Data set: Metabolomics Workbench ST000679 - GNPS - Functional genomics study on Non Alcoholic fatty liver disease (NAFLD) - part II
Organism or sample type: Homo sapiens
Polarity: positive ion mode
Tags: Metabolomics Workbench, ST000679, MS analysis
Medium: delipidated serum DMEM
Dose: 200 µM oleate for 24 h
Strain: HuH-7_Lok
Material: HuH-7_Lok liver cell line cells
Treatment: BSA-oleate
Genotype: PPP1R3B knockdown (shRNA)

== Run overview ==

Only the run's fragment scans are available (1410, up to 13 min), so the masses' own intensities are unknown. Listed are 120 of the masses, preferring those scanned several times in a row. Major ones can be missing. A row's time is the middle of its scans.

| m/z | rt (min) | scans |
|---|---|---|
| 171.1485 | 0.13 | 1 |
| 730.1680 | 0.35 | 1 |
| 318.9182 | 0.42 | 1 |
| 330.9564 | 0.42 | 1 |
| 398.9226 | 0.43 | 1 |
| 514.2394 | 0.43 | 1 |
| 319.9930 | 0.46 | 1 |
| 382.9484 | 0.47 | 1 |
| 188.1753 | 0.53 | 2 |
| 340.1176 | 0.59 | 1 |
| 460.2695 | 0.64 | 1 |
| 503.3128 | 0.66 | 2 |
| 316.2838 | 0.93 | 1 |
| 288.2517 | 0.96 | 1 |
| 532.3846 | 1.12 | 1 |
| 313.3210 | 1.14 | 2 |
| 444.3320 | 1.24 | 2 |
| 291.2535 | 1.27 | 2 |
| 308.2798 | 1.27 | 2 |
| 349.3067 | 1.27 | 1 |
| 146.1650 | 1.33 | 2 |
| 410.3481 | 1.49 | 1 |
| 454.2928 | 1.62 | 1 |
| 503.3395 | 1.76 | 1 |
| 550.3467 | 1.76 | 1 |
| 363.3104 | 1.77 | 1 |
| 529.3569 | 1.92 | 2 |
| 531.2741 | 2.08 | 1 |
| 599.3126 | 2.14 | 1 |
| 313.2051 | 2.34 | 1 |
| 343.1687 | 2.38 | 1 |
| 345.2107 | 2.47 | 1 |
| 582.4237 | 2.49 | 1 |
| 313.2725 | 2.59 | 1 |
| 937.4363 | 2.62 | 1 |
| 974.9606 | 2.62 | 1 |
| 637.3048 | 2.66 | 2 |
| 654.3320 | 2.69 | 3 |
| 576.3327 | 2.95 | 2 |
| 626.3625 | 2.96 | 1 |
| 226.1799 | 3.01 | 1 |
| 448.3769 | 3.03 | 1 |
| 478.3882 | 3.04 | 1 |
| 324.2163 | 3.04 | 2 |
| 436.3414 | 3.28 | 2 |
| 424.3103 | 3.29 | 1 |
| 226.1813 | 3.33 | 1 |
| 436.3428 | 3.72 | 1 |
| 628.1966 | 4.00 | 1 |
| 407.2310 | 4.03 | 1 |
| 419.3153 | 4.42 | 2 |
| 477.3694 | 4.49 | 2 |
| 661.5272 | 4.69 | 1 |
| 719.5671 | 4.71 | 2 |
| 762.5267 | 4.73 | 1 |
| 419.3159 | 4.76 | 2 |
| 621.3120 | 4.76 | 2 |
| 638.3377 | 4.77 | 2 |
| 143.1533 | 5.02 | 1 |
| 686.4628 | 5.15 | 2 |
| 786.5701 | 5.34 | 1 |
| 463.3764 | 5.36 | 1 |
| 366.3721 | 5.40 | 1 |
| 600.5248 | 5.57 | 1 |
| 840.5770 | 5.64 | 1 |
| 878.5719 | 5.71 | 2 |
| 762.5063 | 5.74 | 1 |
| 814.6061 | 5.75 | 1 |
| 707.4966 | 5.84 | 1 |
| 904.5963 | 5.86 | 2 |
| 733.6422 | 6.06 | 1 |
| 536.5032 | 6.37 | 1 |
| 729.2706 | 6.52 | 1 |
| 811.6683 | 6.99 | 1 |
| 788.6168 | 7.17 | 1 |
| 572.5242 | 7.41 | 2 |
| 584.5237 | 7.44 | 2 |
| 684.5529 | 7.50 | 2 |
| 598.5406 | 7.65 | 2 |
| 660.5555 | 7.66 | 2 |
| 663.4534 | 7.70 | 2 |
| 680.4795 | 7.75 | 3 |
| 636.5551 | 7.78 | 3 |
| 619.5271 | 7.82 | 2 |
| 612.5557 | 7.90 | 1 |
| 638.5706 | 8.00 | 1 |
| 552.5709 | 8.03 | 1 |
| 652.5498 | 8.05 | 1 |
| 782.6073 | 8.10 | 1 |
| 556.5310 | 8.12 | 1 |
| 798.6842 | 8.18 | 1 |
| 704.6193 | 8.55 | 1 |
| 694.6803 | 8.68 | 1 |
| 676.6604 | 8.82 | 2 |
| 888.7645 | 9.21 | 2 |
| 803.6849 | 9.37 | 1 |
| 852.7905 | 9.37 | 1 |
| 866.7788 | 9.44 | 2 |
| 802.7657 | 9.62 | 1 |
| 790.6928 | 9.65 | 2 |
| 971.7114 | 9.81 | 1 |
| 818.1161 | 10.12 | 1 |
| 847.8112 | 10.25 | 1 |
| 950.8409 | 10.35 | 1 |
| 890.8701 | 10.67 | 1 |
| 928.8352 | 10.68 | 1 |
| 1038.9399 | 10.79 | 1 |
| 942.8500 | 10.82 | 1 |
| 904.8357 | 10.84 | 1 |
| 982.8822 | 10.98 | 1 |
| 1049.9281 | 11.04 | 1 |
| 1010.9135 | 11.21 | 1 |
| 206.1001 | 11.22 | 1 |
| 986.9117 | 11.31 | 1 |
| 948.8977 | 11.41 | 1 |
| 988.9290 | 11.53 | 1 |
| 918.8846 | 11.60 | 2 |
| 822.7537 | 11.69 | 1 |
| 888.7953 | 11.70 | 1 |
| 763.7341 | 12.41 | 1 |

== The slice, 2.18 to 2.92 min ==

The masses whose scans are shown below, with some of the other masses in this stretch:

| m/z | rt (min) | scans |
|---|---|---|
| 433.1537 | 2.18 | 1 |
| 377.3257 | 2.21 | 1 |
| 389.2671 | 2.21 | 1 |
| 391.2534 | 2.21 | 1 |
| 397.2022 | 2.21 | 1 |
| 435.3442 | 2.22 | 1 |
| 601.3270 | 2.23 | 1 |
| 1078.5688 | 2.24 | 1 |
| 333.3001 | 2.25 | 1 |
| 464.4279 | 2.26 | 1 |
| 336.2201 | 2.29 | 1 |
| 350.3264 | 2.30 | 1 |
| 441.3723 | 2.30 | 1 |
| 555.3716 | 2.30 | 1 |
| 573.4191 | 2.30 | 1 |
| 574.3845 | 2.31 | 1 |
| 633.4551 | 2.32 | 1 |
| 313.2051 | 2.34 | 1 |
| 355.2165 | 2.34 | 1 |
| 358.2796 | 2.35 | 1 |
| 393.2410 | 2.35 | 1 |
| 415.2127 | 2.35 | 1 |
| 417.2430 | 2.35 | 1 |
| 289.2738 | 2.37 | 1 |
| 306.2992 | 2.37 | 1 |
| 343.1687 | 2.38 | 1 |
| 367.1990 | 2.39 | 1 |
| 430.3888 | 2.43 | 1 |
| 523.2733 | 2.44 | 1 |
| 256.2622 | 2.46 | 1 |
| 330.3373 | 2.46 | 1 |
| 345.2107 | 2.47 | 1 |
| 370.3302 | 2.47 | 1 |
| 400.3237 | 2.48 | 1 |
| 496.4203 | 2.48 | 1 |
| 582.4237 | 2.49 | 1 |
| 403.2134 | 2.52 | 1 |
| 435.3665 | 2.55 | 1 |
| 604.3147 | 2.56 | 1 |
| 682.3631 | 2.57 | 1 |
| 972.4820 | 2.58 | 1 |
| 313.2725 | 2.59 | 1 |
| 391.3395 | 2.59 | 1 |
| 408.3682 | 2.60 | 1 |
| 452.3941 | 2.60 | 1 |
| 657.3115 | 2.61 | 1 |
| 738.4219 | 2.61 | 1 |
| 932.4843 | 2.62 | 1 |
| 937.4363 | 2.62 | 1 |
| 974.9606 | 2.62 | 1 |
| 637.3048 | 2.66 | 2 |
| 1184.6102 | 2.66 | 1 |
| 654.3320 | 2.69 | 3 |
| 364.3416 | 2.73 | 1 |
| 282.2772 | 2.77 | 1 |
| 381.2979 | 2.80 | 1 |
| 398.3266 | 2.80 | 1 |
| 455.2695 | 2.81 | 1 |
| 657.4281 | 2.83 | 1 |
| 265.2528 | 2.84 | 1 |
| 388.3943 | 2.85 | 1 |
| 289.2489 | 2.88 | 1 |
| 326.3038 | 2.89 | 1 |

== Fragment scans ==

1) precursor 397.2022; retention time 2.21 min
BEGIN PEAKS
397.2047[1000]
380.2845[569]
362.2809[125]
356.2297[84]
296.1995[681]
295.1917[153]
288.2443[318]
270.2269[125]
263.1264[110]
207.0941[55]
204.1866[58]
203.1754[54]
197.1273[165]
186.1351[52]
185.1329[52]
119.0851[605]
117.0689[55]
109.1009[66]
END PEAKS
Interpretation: Low-mass fragments fit 119.0851 C9H11+, 109.1009 C8H13+.

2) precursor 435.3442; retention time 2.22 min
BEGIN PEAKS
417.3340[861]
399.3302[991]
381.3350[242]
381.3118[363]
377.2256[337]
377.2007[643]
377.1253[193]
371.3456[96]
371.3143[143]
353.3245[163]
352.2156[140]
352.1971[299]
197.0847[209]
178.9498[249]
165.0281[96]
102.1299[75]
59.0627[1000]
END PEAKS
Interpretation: Losses from the precursor: H2O to 417.3340, 3 H2O to 381.3118.

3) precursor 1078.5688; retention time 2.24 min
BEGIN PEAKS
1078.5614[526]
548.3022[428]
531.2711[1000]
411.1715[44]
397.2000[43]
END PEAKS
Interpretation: Ion formula probably C66H80NO12+. This ion alone may not settle the call. Some main peaks are unassigned, so the spectrum may be mixed.

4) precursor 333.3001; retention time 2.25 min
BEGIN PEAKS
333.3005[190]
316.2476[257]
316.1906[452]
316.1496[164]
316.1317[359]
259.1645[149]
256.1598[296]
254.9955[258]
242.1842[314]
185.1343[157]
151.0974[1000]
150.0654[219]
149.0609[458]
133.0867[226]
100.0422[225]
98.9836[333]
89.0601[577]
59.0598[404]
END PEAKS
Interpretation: Ion formula probably C19H41O4+.

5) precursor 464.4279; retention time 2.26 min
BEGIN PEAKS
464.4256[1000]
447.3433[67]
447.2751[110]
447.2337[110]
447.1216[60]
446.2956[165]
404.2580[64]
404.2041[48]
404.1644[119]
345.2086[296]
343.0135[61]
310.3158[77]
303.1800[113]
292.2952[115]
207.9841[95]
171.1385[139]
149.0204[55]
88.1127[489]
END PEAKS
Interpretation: Low-mass fragments fit 171.1385 C10H19O2+, 88.1127 C5H14N+.

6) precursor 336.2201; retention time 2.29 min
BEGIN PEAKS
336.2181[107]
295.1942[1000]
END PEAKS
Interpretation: Candidate ion formulas, none certain: C19H31ClN3+ 0.35; C16H34NO4S+ 0.28.

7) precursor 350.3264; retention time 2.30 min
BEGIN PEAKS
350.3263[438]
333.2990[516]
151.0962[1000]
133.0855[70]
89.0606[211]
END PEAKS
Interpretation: [M+NH4]+ of C19H40O4; a weak lead is 2-[2-(2-tridecoxyethoxy)ethoxy]ethanol, CCCCCCCCCCCCCOCCOCCOCCO or something close to it. Class: Organooxygen compounds.
Fragment ions:
- 350.3263: C19H44NO4+ (precursor)
- 333.2990: C19H41O4+ (loss of NH3)
- 151.0962: C6H15O4+ (loss of C13H29N)

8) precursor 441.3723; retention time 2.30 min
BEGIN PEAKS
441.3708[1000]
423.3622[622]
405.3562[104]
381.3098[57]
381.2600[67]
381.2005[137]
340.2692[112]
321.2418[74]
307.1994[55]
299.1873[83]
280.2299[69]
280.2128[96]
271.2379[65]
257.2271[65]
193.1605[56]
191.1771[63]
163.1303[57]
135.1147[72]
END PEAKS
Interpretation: Ion formula C30H49O2+; adduct and structure open.

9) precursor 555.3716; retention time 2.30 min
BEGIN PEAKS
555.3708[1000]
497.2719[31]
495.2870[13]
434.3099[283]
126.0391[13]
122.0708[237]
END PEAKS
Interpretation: Ion formula probably C32H51N4O2S+.
Fragment ions:
- 555.3708: C32H51N4O2S+ (precursor)
- 434.3099: C26H44NO2S+ (loss of C6H7N3)
- 122.0708: C6H8N3+
Ranked candidates for C32H51N4O2S [M]+:
- CCCCCC=CCC=CCCCCCCCCCC(=O)OCCc1sc[n+](Cc2cnc(C)nc2N)c1C (in silico) (0.11)
- CCCCCC=CCC=CCCCCCCCCCC(=O)Nc1nc(C)ncc1C[n+]1csc(CCO)c1C (in silico) (0.04)
- none of these (0.85)

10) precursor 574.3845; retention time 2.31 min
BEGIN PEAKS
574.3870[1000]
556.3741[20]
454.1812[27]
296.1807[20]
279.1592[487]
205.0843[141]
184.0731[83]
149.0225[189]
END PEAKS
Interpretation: Candidate ion formulas, none certain: C32H52N3O6+ 0.39.

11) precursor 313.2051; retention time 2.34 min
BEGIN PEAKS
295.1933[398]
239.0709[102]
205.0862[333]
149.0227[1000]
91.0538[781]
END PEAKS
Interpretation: Losses from the precursor: H2O to 295.1933. Low-mass fragments fit 91.0538 C7H7+. Often a marker: 91.0538 (benzyl or tropylium); isomers are possible.

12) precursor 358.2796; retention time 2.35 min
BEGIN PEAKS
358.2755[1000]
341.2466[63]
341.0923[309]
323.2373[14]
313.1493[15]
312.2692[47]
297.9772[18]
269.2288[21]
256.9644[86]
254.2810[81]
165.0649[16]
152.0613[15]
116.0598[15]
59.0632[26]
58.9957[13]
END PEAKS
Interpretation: Ion formula probably C20H40NO2S+.

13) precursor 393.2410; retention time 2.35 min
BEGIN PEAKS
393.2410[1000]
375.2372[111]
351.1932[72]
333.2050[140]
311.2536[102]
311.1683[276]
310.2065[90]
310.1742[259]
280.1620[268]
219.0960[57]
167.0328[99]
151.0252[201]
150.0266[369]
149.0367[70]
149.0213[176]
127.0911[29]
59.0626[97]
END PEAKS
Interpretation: Ion formula probably C21H38KO4+. This ion alone may not settle the call.

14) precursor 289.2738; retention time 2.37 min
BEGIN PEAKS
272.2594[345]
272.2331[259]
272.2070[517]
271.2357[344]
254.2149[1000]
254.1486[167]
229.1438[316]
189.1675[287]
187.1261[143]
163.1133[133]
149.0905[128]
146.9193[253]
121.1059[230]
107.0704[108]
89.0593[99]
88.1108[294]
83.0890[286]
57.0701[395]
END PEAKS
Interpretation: Ion formula probably C17H37O3+. This ion alone may not settle the call.

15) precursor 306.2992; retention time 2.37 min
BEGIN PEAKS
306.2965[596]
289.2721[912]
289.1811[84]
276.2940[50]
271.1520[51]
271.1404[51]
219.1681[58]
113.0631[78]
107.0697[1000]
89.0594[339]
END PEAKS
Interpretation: Losses from the precursor: NH3 to 289.2721. Low-mass fragments fit 107.0697 C4H11O3+, 89.0594 C4H9O2+. Often a marker: 89.0594 (polyethylene glycol unit); isomers are possible.

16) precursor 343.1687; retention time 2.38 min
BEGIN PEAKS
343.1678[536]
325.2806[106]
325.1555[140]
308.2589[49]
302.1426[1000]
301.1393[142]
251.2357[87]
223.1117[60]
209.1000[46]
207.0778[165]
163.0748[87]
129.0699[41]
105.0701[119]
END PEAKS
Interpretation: Candidate ion formulas, none certain: C16H27N2O4S+ 0.51. If right, neutral C16H26N2O4S, [M+H]+. Under C16H27N2O4S+: peaks explained: 325.1555 C16H25N2O3S+, 302.1426 C14H24NO4S+, 223.1117 C8H19N2O3S+, 209.1000 C12H17OS+, 163.0748 C10H11O2+, 129.0699 C10H9+, 105.0701 C8H9+.

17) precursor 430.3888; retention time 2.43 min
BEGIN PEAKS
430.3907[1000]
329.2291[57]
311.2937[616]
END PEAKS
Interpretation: Candidate ion formulas, none certain: C25H52NO4+ 0.70.

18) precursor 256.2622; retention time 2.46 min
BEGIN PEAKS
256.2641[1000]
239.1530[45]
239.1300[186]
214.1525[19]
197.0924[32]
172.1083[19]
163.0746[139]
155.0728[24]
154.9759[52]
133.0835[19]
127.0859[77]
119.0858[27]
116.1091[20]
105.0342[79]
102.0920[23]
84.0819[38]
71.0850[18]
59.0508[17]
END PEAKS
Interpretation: Ion formula probably C16H34NO+. This spectrum alone may not be enough to confirm it.

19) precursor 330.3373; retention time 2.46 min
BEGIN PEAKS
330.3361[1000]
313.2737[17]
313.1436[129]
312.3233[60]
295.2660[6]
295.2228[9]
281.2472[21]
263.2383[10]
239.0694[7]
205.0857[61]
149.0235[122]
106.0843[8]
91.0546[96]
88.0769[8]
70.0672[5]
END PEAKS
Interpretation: Ion formula probably C20H44NO2+.

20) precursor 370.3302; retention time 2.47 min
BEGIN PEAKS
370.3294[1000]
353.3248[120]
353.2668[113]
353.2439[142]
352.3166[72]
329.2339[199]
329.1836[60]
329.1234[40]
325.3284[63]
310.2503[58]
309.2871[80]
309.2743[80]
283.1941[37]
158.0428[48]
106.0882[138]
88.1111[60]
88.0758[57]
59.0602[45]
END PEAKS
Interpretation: Ion formula C22H44NO3+; adduct and structure open. A better scan would help confirm this.

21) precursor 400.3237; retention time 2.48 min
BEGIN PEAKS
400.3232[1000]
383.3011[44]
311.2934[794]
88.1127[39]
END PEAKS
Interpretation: Candidate ion formulas, none certain: C26H42NO2+ 0.43.

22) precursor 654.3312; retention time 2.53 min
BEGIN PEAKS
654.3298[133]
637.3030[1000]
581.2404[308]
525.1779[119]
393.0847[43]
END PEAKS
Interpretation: [M+NH4]+ of C33H50O8P2; best candidate, uncertain: CC(C)(C)c1ccc(OP2(=O)OCC3(CO2)COP(=O)(Oc2ccc(C(C)(C)C)cc2C(C)(C)C)OC3)c(C(C)(C)C)c1.
Fragment ions:
- 654.3298: C33H54NO8P2+ (precursor)
- 637.3030: C33H51O8P2+ (loss of NH3)
- 581.2404: C29H43O8P2+ (loss of C4H11N)
- 525.1779: C25H35O8P2+ (loss of C8H19N)
- 393.0847: C15H23O8P2+
Ranked candidates for C33H50O8P2 [M+NH4]+:
- CC(C)(C)c1ccc(OP2(=O)OCC3(CO2)COP(=O)(Oc2ccc(C(C)(C)C)cc2C(C)(C)C)OC3)c(C(C)(C)C)c1 (0.63)
- none of these (0.37)

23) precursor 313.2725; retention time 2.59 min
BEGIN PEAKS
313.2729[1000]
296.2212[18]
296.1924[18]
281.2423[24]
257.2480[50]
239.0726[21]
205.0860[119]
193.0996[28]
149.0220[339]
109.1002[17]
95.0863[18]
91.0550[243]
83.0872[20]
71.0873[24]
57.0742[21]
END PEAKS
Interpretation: Ion formula C19H37O3+; adduct and structure open.

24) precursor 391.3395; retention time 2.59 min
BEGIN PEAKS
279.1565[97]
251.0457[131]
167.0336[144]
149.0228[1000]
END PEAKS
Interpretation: Ion formula probably C22H47O5+. This ion alone may not settle the call.

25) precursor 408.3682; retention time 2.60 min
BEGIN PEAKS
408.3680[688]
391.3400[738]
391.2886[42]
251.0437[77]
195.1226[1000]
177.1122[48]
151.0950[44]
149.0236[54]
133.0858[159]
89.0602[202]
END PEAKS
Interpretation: [M+NH4]+ of C22H46O5; a weak lead is 2-[2-[2-(2-tetradecoxyethoxy)ethoxy]ethoxy]ethanol, CCCCCCCCCCCCCCOCCOCCOCCOCCO or something close to it.
Fragment ions:
- 408.3680: C22H50NO5+ (precursor)
- 391.3400: C22H47O5+ (loss of NH3)
- 195.1226: C8H19O5+

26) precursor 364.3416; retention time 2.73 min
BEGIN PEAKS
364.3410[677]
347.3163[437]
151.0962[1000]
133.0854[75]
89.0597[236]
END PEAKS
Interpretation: Likely 2-[2-(2-tetradecoxyethoxy)ethoxy]ethanol, CCCCCCCCCCCCCCOCCOCCOCCO or a close isomer (C20H42O4, [M+NH4]+). Class: Organooxygen compounds.
Fragment ions:
- 364.3410: C20H46NO4+ (precursor)
- 347.3163: C20H43O4+ (loss of NH3)
- 151.0962: C6H15O4+

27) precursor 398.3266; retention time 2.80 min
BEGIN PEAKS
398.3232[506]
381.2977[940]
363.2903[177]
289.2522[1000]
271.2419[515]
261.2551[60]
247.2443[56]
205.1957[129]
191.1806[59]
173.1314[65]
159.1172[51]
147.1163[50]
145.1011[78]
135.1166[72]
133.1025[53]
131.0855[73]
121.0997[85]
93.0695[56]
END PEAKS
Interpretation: Ion formula C23H44NO4+; adduct and structure open.
Fragment ions:
- 398.3232: C23H44NO4+ (precursor)
- 381.2977: C23H41O4+ (loss of NH3)
- 363.2903: C23H39O3+ (loss of H2O + NH3)
- 289.2522: C20H33O+
- 271.2419: C20H31+
- 205.1957: C15H25+ (loss of C8H19NO4)
- 173.1314: C13H17+
- 159.1172: C12H15+
- 147.1163: C11H15+
- 145.1011: C11H13+
- 135.1166: C10H15+
- 131.0855: C10H11+
- 93.0695: C7H9+

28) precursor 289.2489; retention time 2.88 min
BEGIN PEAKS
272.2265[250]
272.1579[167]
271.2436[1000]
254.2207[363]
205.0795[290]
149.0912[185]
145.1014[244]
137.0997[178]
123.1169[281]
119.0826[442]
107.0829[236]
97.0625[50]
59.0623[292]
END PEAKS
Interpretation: Low-mass fragments fit 149.0912 C5H13N2O3+, 123.1169 C9H15+.

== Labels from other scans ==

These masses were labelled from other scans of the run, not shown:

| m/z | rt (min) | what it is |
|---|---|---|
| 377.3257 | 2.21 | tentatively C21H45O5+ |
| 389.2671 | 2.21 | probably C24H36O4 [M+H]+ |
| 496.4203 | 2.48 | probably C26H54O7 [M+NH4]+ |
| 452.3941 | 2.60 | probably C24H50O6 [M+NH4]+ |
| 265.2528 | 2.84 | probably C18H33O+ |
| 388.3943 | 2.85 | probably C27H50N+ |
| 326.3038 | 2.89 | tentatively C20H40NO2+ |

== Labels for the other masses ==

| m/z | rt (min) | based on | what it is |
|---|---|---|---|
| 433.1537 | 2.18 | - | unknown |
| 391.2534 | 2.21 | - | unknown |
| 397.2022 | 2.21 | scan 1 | unknown |
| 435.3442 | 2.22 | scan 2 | unknown |
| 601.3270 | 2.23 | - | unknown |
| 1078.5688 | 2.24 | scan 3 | tentatively C66H80NO12+ (the spectrum may be mixed) |
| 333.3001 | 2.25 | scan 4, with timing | probably [M+H]+ of the molecule that gives 350.3264 (tentatively 2-[2-(2-tridecoxyethoxy)ethoxy]ethanol or an isomer), usually a lab contaminant |
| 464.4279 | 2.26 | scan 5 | unknown |
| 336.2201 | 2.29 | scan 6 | unknown |
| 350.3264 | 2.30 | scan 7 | tentatively 2-[2-(2-tridecoxyethoxy)ethoxy]ethanol or an isomer, C19H40O4 [M+NH4]+, usually a lab contaminant |
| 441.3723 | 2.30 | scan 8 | probably C30H49O2+ |
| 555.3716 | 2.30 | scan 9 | tentatively C32H51N4O2S+ |
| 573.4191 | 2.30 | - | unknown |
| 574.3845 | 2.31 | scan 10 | unknown |
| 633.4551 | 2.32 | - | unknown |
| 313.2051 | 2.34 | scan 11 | unknown |
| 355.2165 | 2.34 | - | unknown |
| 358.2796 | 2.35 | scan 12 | tentatively C20H40NO2S+ |
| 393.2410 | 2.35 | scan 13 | tentatively C21H38KO4+ |
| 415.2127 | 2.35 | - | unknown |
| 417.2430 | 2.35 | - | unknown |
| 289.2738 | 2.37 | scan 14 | tentatively C17H37O3+ |
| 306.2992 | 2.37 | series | probably an ethoxylated polymer, in a series with steps of C2H4O |
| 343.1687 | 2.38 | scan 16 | unknown |
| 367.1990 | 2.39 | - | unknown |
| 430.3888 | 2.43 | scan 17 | unknown |
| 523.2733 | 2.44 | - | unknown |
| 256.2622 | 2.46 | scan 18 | tentatively C16H34NO+ |
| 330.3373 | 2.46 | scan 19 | tentatively C20H44NO2+ |
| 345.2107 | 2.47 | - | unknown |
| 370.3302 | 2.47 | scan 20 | probably C22H44NO3+ |
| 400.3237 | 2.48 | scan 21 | unknown |
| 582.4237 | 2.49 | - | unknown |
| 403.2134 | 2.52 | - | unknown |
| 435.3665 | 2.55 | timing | probably [M+H]+ of the molecule that gives 452.3941 (C24H50O6) |
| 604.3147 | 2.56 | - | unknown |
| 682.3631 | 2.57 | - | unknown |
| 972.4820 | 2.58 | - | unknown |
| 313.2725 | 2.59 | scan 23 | probably C19H37O3+ |
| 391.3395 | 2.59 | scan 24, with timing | probably [M+H]+ of the molecule that gives 408.3682 (C22H46O5), usually a lab contaminant |
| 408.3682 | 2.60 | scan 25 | tentatively 2-[2-[2-(2-tetradecoxyethoxy)ethoxy]ethoxy]ethanol or an isomer, C22H46O5 [M+NH4]+, usually a lab contaminant |
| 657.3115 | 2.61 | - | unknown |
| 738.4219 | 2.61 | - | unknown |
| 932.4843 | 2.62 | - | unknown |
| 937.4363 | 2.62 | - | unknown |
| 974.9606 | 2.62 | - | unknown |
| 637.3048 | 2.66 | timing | probably [M+H]+ of the molecule that gives 654.3320 (C33H50O8P2), usually a lab contaminant |
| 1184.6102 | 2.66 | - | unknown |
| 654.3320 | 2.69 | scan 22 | tentatively CC(C)(C)c1ccc(OP2(=O)OCC3(CO2)COP(=O)(Oc2ccc(C(C)(C)C)cc2C(C)(C)C)OC3)c(C(C)(C)C)c1, C33H50O8P2 [M+NH4]+, usually a lab contaminant |
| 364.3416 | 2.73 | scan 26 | likely 2-[2-(2-tetradecoxyethoxy)ethoxy]ethanol or an isomer, C20H42O4 [M+NH4]+, usually a lab contaminant |
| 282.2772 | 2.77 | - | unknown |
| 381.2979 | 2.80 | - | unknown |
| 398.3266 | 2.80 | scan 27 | C23H44NO4+ |
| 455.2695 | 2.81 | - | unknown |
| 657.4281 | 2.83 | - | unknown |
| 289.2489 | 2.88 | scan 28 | unknown |

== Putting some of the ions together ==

- At 2.30 min, 2 masses probably come from one molecule, tentatively 2-[2-(2-tridecoxyethoxy)ethoxy]ethanol or an isomer (C19H40O4), usually a lab contaminant: 350.3264 [M+NH4]+ and 333.3001 [M+H]+.
- At 2.60 min, 2 masses probably come from one molecule, tentatively 2-[2-[2-(2-tetradecoxyethoxy)ethoxy]ethoxy]ethanol or an isomer (C22H46O5), usually a lab contaminant: 408.3682 [M+NH4]+ and 391.3395 [M+H]+.
- At 2.60 min, 2 masses probably come from one molecule, C24H50O6: 452.3941 [M+NH4]+ and 435.3665 [M+H]+.
- At 2.69 min, 2 masses probably come from one molecule, tentatively CC(C)(C)c1ccc(OP2(=O)OCC3(CO2)COP(=O)(Oc2ccc(C(C)(C)C)cc2C(C)(C)C)OC3)c(C(C)(C)C)c1 (C33H50O8P2), usually a lab contaminant: 654.3320 [M+NH4]+ and 637.3048 [M+H]+.